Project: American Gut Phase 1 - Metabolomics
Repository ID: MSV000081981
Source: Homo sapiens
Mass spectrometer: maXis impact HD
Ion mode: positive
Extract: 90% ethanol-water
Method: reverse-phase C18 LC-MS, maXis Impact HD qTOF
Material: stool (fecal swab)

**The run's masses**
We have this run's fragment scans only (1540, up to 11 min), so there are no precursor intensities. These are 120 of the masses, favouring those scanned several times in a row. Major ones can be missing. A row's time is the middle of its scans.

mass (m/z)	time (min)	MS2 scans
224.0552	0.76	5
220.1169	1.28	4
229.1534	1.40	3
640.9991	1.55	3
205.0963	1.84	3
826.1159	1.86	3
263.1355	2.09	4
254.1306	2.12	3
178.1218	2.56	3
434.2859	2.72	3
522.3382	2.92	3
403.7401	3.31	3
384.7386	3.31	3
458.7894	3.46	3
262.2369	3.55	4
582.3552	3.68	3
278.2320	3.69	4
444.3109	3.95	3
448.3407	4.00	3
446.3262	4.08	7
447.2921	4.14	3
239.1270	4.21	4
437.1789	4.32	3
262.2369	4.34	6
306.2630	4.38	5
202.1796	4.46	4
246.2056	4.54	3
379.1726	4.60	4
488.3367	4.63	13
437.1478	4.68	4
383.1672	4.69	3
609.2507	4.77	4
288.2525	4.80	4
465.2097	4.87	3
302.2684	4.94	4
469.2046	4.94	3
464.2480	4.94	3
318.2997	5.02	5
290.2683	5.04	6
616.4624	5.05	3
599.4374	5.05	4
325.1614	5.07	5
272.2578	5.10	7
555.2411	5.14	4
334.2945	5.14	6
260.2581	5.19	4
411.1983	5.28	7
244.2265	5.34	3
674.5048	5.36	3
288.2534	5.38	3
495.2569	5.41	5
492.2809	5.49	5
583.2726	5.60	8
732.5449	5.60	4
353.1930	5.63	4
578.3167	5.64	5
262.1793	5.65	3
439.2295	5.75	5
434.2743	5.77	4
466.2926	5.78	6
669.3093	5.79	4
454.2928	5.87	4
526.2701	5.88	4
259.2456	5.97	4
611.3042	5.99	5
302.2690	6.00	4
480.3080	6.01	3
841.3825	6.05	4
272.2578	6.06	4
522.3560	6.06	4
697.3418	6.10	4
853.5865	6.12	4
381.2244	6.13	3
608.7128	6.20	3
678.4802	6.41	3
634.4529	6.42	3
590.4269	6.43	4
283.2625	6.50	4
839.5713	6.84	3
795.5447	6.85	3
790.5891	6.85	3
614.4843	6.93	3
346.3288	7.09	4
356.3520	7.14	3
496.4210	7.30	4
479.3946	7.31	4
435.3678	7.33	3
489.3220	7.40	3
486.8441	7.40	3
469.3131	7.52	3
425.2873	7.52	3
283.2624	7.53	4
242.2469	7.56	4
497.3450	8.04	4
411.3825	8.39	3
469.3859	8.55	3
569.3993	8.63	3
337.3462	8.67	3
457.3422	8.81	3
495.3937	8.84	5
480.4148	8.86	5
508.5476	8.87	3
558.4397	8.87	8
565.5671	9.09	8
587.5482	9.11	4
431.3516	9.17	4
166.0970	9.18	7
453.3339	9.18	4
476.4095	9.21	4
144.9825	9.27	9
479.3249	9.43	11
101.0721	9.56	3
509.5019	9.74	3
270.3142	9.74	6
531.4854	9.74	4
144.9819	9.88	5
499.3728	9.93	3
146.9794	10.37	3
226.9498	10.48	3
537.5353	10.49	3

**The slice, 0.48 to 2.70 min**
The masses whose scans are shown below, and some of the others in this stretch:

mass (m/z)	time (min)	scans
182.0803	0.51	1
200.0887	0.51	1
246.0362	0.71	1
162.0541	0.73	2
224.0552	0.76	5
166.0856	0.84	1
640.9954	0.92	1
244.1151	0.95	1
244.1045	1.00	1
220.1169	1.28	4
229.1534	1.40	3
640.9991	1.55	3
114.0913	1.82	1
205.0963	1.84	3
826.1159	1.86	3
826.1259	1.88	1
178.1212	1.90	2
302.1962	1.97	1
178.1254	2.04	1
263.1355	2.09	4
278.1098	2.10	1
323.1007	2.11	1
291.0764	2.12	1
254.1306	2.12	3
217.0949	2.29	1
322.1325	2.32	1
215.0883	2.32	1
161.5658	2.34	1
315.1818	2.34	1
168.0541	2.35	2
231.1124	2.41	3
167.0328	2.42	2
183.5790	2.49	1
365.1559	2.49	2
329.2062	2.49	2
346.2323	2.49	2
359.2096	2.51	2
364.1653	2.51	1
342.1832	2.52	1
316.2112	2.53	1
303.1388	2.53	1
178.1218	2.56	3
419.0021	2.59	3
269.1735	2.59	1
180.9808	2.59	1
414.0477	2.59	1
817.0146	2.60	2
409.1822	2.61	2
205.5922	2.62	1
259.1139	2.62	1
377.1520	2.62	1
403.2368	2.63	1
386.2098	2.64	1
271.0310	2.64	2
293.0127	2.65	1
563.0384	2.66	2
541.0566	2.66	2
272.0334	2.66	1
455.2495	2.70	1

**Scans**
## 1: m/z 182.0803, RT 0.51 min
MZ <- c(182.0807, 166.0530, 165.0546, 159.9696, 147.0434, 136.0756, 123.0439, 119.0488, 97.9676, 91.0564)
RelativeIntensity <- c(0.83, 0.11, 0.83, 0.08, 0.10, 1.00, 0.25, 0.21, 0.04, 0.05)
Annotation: Neutral formula C9H11NO3 ([M+H]+); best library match Tyrosine, SMILES NC(Cc1ccc(O)cc1)C(=O)O. Belongs to Organic acids and derivatives > Carboxylic acids and derivatives.
Fragment ions: 182.0807: C9H12NO3+ precursor; 165.0546: C9H9O3+ (NH3 lost); 136.0756: C8H10NO+ (CH2O2 lost); 123.0439: C7H7O2+ (C2H5NO lost); 119.0488: C8H7O+ (CH5NO2 lost)

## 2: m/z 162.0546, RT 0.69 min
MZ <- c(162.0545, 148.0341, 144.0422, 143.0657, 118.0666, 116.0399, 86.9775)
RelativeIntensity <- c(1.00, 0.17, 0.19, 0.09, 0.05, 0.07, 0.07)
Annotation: Tentative composition C9H8NO2+.

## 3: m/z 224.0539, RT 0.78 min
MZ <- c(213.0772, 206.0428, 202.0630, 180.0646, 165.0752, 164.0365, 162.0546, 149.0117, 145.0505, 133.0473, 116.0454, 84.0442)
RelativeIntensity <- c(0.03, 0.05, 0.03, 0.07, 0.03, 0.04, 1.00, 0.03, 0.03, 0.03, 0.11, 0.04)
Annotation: C10H10NO5+; most likely C10H9NO5 as [M+H]+. No structure assigned. This scan alone may not settle the call. Estimated probability 0.86.
Fragment ions: 162.0546: C9H8NO2+ (CH2O3 lost); 84.0442: C4H6NO+
Chance of each structure for C10H9NO5 [M+H]+: 2,3-dihydro-3,5-dihydroxy-2-oxo-3-indoleacetic acid, O=C(O)CC1(O)C(=O)Nc2ccc(O)cc21: 0.29; 3-(2-carboxyethanimidoyl)-2-hydroxybenzoic acid, N=C(CC(=O)O)c1cccc(C(=O)O)c1O: 0.03; not listed: 0.68

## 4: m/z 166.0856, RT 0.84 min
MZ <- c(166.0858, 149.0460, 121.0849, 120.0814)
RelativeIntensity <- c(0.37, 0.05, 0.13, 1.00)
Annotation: Likely Phenylalanine, NC(Cc1ccccc1)C(=O)O (C9H11NO2, [M+H]+). Estimated probability 0.89. Likely class: Carboxylic acids and derivatives. This scan alone may not settle the call.
Fragment ions: 166.0858: C9H12NO2+ precursor; 120.0814: C8H10N+ phenylalanine immonium
Chance of each structure for C9H11NO2 [M+H]+: Phenylalanine, NC(Cc1ccccc1)C(=O)O: 0.89; not listed: 0.11

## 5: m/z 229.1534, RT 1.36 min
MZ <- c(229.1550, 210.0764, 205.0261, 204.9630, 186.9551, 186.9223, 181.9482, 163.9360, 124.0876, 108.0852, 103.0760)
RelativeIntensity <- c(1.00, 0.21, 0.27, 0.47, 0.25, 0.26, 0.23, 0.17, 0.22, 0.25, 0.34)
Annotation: Tentative composition C11H21N2O3+. This scan alone may not settle the call. Much of the strong signal is not assigned to this ion.

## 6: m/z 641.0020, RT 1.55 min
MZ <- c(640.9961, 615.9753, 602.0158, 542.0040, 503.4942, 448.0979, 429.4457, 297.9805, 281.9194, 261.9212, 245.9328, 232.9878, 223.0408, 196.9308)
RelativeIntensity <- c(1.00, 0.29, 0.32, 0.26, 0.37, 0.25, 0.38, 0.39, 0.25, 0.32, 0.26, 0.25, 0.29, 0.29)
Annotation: Likely inorganic or metal-containing ion. Estimated probability 0.65.

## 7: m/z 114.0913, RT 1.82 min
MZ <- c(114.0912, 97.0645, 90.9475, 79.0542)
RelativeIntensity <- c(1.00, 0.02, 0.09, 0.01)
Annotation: Composition C6H12NO+; not identified further.

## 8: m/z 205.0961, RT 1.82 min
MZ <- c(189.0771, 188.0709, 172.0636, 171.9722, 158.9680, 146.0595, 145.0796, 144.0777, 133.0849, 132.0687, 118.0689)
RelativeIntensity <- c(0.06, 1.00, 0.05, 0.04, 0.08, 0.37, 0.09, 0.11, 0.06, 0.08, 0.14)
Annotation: Likely Tryptophan, NC(Cc1c[nH]c2ccccc12)C(=O)O (C11H12N2O2, [M+H]+). Estimated probability 0.85. Likely class: Indoles and derivatives. This scan alone may not settle the call.
Fragment ions: 188.0709: C11H10NO2+ (NH3 lost)
Chance of each structure for C11H12N2O2 [M+H]+: Tryptophan, NC(Cc1c[nH]c2ccccc12)C(=O)O: 0.85; not listed: 0.15

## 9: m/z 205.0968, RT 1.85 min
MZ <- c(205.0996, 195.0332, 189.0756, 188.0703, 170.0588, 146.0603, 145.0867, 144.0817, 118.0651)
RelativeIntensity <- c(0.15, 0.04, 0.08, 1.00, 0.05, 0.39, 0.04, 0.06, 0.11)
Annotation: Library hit: Tryptophan; C11H12N2O2; [M+H]+; NC(Cc1c[nH]c2ccccc12)C(=O)O. The isomer O=C(O)CNCc1c[nH]c2ccccc12 fits about as well. Belongs to Organoheterocyclic compounds / Indoles and derivatives.
Fragment ions: 205.0996: C11H13N2O2+ precursor; 188.0703: C11H10NO2+ (NH3 lost); 146.0603: C9H8NO+ (C2H5NO lost); 144.0817: C10H10N+ (CH3NO2 lost); 118.0651: C8H8N+ (C3H5NO2 lost)

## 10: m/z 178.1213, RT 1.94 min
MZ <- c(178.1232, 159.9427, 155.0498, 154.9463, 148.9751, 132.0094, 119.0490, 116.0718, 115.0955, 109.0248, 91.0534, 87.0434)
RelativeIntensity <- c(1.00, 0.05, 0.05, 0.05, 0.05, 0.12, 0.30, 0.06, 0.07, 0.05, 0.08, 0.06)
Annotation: Composition C11H16NO+; not identified further. This scan alone may not settle the call.

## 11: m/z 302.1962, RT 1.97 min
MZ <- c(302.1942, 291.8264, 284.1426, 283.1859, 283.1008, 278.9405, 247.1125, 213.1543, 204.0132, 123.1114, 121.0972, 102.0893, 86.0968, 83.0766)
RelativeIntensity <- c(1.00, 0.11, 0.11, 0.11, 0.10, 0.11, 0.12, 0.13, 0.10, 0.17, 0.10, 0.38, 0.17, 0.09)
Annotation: Low-mass fragments fit 121.0972 C4H13N2O2+, 86.0968 C5H12N+. Possible markers: 86.0968 (leucine or isoleucine immonium). Formula: undetermined. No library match.

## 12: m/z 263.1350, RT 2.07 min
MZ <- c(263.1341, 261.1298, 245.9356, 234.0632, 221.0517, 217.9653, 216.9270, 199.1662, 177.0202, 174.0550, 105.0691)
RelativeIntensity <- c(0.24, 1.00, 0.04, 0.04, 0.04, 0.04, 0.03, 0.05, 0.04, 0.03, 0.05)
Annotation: Tentative composition C12H20N2NaO3+. This ion alone may not settle the call.

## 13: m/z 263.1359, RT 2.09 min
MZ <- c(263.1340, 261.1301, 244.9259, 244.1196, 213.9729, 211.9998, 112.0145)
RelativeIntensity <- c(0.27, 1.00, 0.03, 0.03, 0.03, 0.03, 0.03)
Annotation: Tentative composition C12H20N2NaO3+. This ion alone may not settle the call.

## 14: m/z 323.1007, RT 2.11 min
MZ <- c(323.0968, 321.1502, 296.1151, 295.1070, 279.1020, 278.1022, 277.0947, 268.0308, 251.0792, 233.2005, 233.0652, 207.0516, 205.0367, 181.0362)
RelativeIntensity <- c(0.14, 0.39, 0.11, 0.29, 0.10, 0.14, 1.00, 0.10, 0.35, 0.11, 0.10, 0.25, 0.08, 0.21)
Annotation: Tentative composition C16H16N2NaO4+. Estimated probability 0.58.
Fragment ions: 295.1070: C15H16N2NaO3+ (CO lost); 278.1022: C15H15N2NaO2+•; 277.0947: C15H14N2NaO2+ (CH2O2 lost); 251.0792: C13H12N2NaO2+ (C3H4O2 lost); 207.0516: C8H10NNaO4+•; 205.0367: C11H6N2NaO+

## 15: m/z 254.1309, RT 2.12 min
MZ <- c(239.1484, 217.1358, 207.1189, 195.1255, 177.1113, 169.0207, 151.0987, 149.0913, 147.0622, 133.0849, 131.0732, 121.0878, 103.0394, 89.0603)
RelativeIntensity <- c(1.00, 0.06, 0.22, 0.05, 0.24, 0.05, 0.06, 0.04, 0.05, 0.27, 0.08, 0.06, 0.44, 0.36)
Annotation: Formula: undetermined. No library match.

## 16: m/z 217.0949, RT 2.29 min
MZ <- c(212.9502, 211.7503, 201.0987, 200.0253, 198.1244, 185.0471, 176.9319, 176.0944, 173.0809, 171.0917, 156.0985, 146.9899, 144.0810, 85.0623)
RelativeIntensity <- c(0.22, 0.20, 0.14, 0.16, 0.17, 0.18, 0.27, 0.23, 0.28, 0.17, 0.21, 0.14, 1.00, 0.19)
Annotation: Tentative composition C10H14N2NaO2+. This scan alone may not settle the call.

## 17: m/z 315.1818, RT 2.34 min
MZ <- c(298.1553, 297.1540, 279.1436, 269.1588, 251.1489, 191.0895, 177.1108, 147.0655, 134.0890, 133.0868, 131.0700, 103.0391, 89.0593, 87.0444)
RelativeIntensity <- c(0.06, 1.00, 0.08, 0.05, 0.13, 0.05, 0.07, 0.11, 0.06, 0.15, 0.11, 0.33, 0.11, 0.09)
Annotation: Likely magnesium adduct ion: MgC15H31O3S+. Estimated probability 0.50.

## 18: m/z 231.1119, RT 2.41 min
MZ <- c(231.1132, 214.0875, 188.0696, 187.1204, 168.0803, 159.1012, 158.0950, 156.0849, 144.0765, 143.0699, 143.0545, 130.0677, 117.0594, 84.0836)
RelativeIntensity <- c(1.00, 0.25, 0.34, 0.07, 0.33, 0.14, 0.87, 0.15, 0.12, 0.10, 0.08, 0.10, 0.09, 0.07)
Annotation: Tentative composition C13H15N2O2+. This scan alone may not settle the call.

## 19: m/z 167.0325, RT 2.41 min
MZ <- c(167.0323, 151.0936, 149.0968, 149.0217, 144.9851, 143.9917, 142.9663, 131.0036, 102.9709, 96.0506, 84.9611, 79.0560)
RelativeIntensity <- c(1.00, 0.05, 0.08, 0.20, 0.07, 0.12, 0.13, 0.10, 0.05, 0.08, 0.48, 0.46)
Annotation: Losses from the precursor: H2O to 149.0217. Formula: undetermined. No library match.

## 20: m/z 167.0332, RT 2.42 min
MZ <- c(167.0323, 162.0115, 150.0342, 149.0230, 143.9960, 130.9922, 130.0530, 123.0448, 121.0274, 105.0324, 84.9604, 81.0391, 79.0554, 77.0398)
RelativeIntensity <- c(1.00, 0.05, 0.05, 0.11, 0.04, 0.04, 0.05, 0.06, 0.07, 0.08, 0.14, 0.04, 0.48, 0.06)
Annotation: Losses from the precursor: H2O to 149.0230, CO2 to 123.0448, CH2O2 to 121.0274. Formula candidates: C8H7O4+, score 0.88. Under C8H7O4+: peaks explained: 149.0230 C8H5O3+, 123.0448 C7H7O2+, 79.0554 C6H7+, 77.0398 C6H5+. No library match.

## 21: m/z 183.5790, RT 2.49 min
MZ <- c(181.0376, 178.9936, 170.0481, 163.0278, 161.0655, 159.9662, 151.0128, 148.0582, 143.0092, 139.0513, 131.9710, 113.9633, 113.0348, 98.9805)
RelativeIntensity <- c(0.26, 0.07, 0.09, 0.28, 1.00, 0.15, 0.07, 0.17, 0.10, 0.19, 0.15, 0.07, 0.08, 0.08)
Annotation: Formula: undetermined. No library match.

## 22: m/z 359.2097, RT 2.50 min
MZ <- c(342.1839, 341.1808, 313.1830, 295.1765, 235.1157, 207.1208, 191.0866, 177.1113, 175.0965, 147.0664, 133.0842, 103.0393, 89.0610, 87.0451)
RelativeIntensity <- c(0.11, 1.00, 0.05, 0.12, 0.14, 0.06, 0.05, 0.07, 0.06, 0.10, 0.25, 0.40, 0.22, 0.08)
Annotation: Likely magnesium adduct ion: MgC17H35O4S+. Estimated probability 0.81.

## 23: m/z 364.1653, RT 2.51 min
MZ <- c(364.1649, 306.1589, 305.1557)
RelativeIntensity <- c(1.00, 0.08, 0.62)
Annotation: Tentative composition C21H22N3O3+. This scan alone may not settle the call.

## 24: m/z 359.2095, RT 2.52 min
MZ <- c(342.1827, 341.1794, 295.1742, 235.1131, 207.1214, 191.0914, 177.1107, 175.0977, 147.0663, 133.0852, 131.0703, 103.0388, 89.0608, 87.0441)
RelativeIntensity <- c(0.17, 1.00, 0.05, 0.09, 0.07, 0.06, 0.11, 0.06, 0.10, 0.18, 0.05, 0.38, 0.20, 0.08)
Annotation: Likely magnesium adduct ion: MgC17H35O4S+. Estimated probability 0.81.

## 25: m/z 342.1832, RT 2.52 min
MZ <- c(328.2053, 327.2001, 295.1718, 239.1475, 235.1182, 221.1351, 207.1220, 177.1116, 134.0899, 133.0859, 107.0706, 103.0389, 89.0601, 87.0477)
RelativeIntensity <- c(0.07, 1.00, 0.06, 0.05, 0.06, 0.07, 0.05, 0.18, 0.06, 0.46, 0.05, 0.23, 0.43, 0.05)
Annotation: Likely magnesium adduct ion: MgC18H28N3S+. Estimated probability 0.64.

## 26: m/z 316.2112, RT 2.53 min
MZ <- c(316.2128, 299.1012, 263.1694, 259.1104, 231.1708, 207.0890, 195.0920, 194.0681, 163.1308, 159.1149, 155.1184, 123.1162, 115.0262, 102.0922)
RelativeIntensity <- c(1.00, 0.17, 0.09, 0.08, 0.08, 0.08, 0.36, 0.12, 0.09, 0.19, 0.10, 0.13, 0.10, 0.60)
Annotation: Composition C16H30NO5+; not identified further. This scan alone may not settle the call.

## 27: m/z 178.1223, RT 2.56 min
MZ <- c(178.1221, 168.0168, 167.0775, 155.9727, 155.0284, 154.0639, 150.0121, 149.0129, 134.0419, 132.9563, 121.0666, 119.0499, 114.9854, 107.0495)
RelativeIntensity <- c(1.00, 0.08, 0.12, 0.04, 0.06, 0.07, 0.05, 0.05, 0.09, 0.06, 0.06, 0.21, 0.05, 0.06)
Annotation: Tentative composition C11H16NO+.

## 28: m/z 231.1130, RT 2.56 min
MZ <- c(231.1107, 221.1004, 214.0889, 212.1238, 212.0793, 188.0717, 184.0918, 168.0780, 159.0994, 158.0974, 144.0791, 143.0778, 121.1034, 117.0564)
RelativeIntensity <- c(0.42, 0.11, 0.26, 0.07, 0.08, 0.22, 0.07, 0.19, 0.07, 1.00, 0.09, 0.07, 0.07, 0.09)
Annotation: Likely Tetrahydroharman-3-carboxylic acid, CC1NC(C(=O)O)Cc2c1[nH]c1ccccc21 (C13H14N2O2, [M+H]+). Estimated probability 0.77. Likely class: Harmala alkaloids. This scan alone may not settle the call.
Fragment ions: 188.0717: C11H10NO2+ (C2H5N lost); 158.0974: C11H12N+ (C2H3NO2 lost)
Chance of each structure for C13H14N2O2 [M+H]+: Tetrahydroharman-3-carboxylic acid, CC1NC(C(=O)O)Cc2c1[nH]c1ccccc21: 0.77; not listed: 0.23

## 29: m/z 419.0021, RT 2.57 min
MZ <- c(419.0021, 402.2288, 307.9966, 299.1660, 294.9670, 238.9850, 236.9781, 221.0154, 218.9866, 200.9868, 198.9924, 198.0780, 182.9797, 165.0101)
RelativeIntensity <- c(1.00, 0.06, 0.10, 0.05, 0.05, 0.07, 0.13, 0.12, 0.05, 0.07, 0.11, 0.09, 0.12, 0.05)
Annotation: Tentative composition C12H19Cl3NaO8+. This scan alone may not settle the call.

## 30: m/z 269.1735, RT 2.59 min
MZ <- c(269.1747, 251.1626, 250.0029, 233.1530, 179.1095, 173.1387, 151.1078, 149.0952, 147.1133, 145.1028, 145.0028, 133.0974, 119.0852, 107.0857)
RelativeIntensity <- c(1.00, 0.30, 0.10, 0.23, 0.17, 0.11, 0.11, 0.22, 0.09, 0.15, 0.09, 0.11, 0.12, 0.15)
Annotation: Composition C15H25O4+; not identified further. This scan alone may not settle the call.

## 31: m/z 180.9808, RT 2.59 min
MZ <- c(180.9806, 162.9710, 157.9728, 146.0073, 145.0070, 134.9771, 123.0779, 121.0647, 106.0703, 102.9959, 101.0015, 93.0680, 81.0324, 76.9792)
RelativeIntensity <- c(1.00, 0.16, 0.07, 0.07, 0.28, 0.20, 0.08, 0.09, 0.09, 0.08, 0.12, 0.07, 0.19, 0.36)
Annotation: Losses from the precursor: H2O to 162.9710, CH2O2 to 134.9771. Formula: undetermined. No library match.

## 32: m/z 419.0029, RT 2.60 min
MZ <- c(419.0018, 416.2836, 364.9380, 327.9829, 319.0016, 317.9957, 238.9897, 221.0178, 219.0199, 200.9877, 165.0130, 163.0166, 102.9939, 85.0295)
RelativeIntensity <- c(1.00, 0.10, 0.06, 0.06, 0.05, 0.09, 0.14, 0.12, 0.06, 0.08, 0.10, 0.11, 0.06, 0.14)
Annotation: Low-mass fragments fit 85.0295 C4H5O2+. Formula: undetermined. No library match.

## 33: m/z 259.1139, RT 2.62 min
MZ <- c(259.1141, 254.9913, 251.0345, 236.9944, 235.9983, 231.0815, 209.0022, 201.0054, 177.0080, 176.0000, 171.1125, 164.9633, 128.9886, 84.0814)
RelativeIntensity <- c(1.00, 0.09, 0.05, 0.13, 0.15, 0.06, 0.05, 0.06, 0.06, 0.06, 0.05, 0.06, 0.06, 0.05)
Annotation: Formula: undetermined. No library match.

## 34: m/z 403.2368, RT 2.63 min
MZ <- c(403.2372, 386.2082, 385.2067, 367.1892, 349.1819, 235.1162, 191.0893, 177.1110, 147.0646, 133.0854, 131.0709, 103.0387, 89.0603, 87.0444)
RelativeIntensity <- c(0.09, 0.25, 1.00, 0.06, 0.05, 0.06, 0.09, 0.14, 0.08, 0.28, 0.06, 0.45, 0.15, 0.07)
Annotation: Likely magnesium adduct ion: MgC14H36N4O6Na+. Estimated probability 0.73.

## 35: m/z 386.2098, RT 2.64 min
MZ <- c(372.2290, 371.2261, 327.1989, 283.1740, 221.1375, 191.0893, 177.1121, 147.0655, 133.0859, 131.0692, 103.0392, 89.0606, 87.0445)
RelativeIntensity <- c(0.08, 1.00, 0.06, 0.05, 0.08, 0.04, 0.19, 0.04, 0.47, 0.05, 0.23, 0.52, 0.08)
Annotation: Likely magnesium adduct ion: MgC13H34N2O9+. Estimated probability 0.74.

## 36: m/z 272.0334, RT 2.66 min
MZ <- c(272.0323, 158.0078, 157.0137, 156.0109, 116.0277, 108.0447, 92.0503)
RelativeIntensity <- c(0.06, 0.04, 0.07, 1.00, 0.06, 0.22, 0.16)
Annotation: Tentative composition C9H11N4O2S2+. The selected precursor is its M+1 isotope peak. Estimated probability 0.54.

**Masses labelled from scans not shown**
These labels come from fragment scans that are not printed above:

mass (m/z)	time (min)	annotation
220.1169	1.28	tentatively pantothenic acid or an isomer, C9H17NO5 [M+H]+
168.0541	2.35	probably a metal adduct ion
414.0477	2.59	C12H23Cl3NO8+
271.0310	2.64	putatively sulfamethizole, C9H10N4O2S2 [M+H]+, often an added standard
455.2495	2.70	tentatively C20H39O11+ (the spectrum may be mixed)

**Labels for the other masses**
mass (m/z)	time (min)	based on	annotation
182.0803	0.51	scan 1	putatively Tyrosine, C9H11NO3 [M+H]+
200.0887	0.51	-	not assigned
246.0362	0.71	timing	probably [M+Na]+ of the molecule that gives 224.0552 (C10H9NO5)
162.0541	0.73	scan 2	tentatively C9H8NO2+
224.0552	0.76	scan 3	probably C10H9NO5 [M+H]+
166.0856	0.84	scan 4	likely Phenylalanine, C9H11NO2 [M+H]+
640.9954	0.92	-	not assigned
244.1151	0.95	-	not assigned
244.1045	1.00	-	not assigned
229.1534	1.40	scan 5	tentatively C11H21N2O3+ (the spectrum may be mixed)
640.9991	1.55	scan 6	probably an inorganic or metal-containing ion
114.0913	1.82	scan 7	probably C6H12NO+
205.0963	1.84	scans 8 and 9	likely Tryptophan, C11H12N2O2 [M+H]+
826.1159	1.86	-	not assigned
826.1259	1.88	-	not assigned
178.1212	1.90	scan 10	probably C11H16NO+
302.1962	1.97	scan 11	not assigned
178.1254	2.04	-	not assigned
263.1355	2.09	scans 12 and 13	tentatively C12H20N2NaO3+
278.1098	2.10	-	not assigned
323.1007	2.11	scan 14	tentatively C16H16N2NaO4+
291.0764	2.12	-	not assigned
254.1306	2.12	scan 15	not assigned
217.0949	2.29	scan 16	tentatively C10H14N2NaO2+
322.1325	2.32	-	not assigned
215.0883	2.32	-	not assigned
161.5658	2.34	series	probably an ethoxylated polymer, one of a series with steps of C2H4O
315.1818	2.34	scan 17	probably a magnesium adduct ion, in a PEG-type series, so probably a contaminant
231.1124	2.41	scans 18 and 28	likely Tetrahydroharman-3-carboxylic acid, C13H14N2O2 [M+H]+
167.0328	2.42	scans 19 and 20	not assigned
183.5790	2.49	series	probably an ethoxylated polymer, one of a series with steps of C2H4O
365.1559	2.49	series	probably an ethoxylated polymer, one of a series with steps of C2H4O
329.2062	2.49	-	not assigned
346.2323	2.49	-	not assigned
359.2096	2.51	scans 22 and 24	probably a magnesium adduct ion, in a PEG-type series, so probably a contaminant
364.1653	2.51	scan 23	tentatively C21H22N3O3+
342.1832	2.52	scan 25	probably a magnesium adduct ion, in a PEG-type series, so probably a contaminant
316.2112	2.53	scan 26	probably C16H30NO5+
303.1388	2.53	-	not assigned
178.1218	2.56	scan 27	tentatively C11H16NO+
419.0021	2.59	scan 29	tentatively C12H19Cl3NaO8+
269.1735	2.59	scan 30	probably C15H25O4+
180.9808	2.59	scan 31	not assigned
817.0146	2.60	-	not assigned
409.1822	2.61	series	probably an ethoxylated polymer, one of a series with steps of C2H4O
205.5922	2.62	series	probably an ethoxylated polymer, one of a series with steps of C2H4O
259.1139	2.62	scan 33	not assigned
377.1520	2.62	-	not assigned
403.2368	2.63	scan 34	probably a magnesium adduct ion, in a PEG-type series, so probably a contaminant
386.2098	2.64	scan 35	probably a magnesium adduct ion, in a PEG-type series, so probably a contaminant
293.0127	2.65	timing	probably [M+Na]+ of the molecule that gives 271.0310 (putatively sulfamethizole), often an added standard
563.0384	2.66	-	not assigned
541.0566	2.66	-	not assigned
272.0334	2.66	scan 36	perhaps an isotope peak of C9H11N4O2S2+

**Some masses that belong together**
- At 0.76 min, 2 masses probably come from one molecule, C10H9NO5: 224.0552 [M+H]+ and 246.0362 [M+Na]+.
- At 2.64 min, 2 masses probably come from one molecule, putatively sulfamethizole (C9H10N4O2S2), often an added standard: 271.0310 [M+H]+ and 293.0127 [M+Na]+.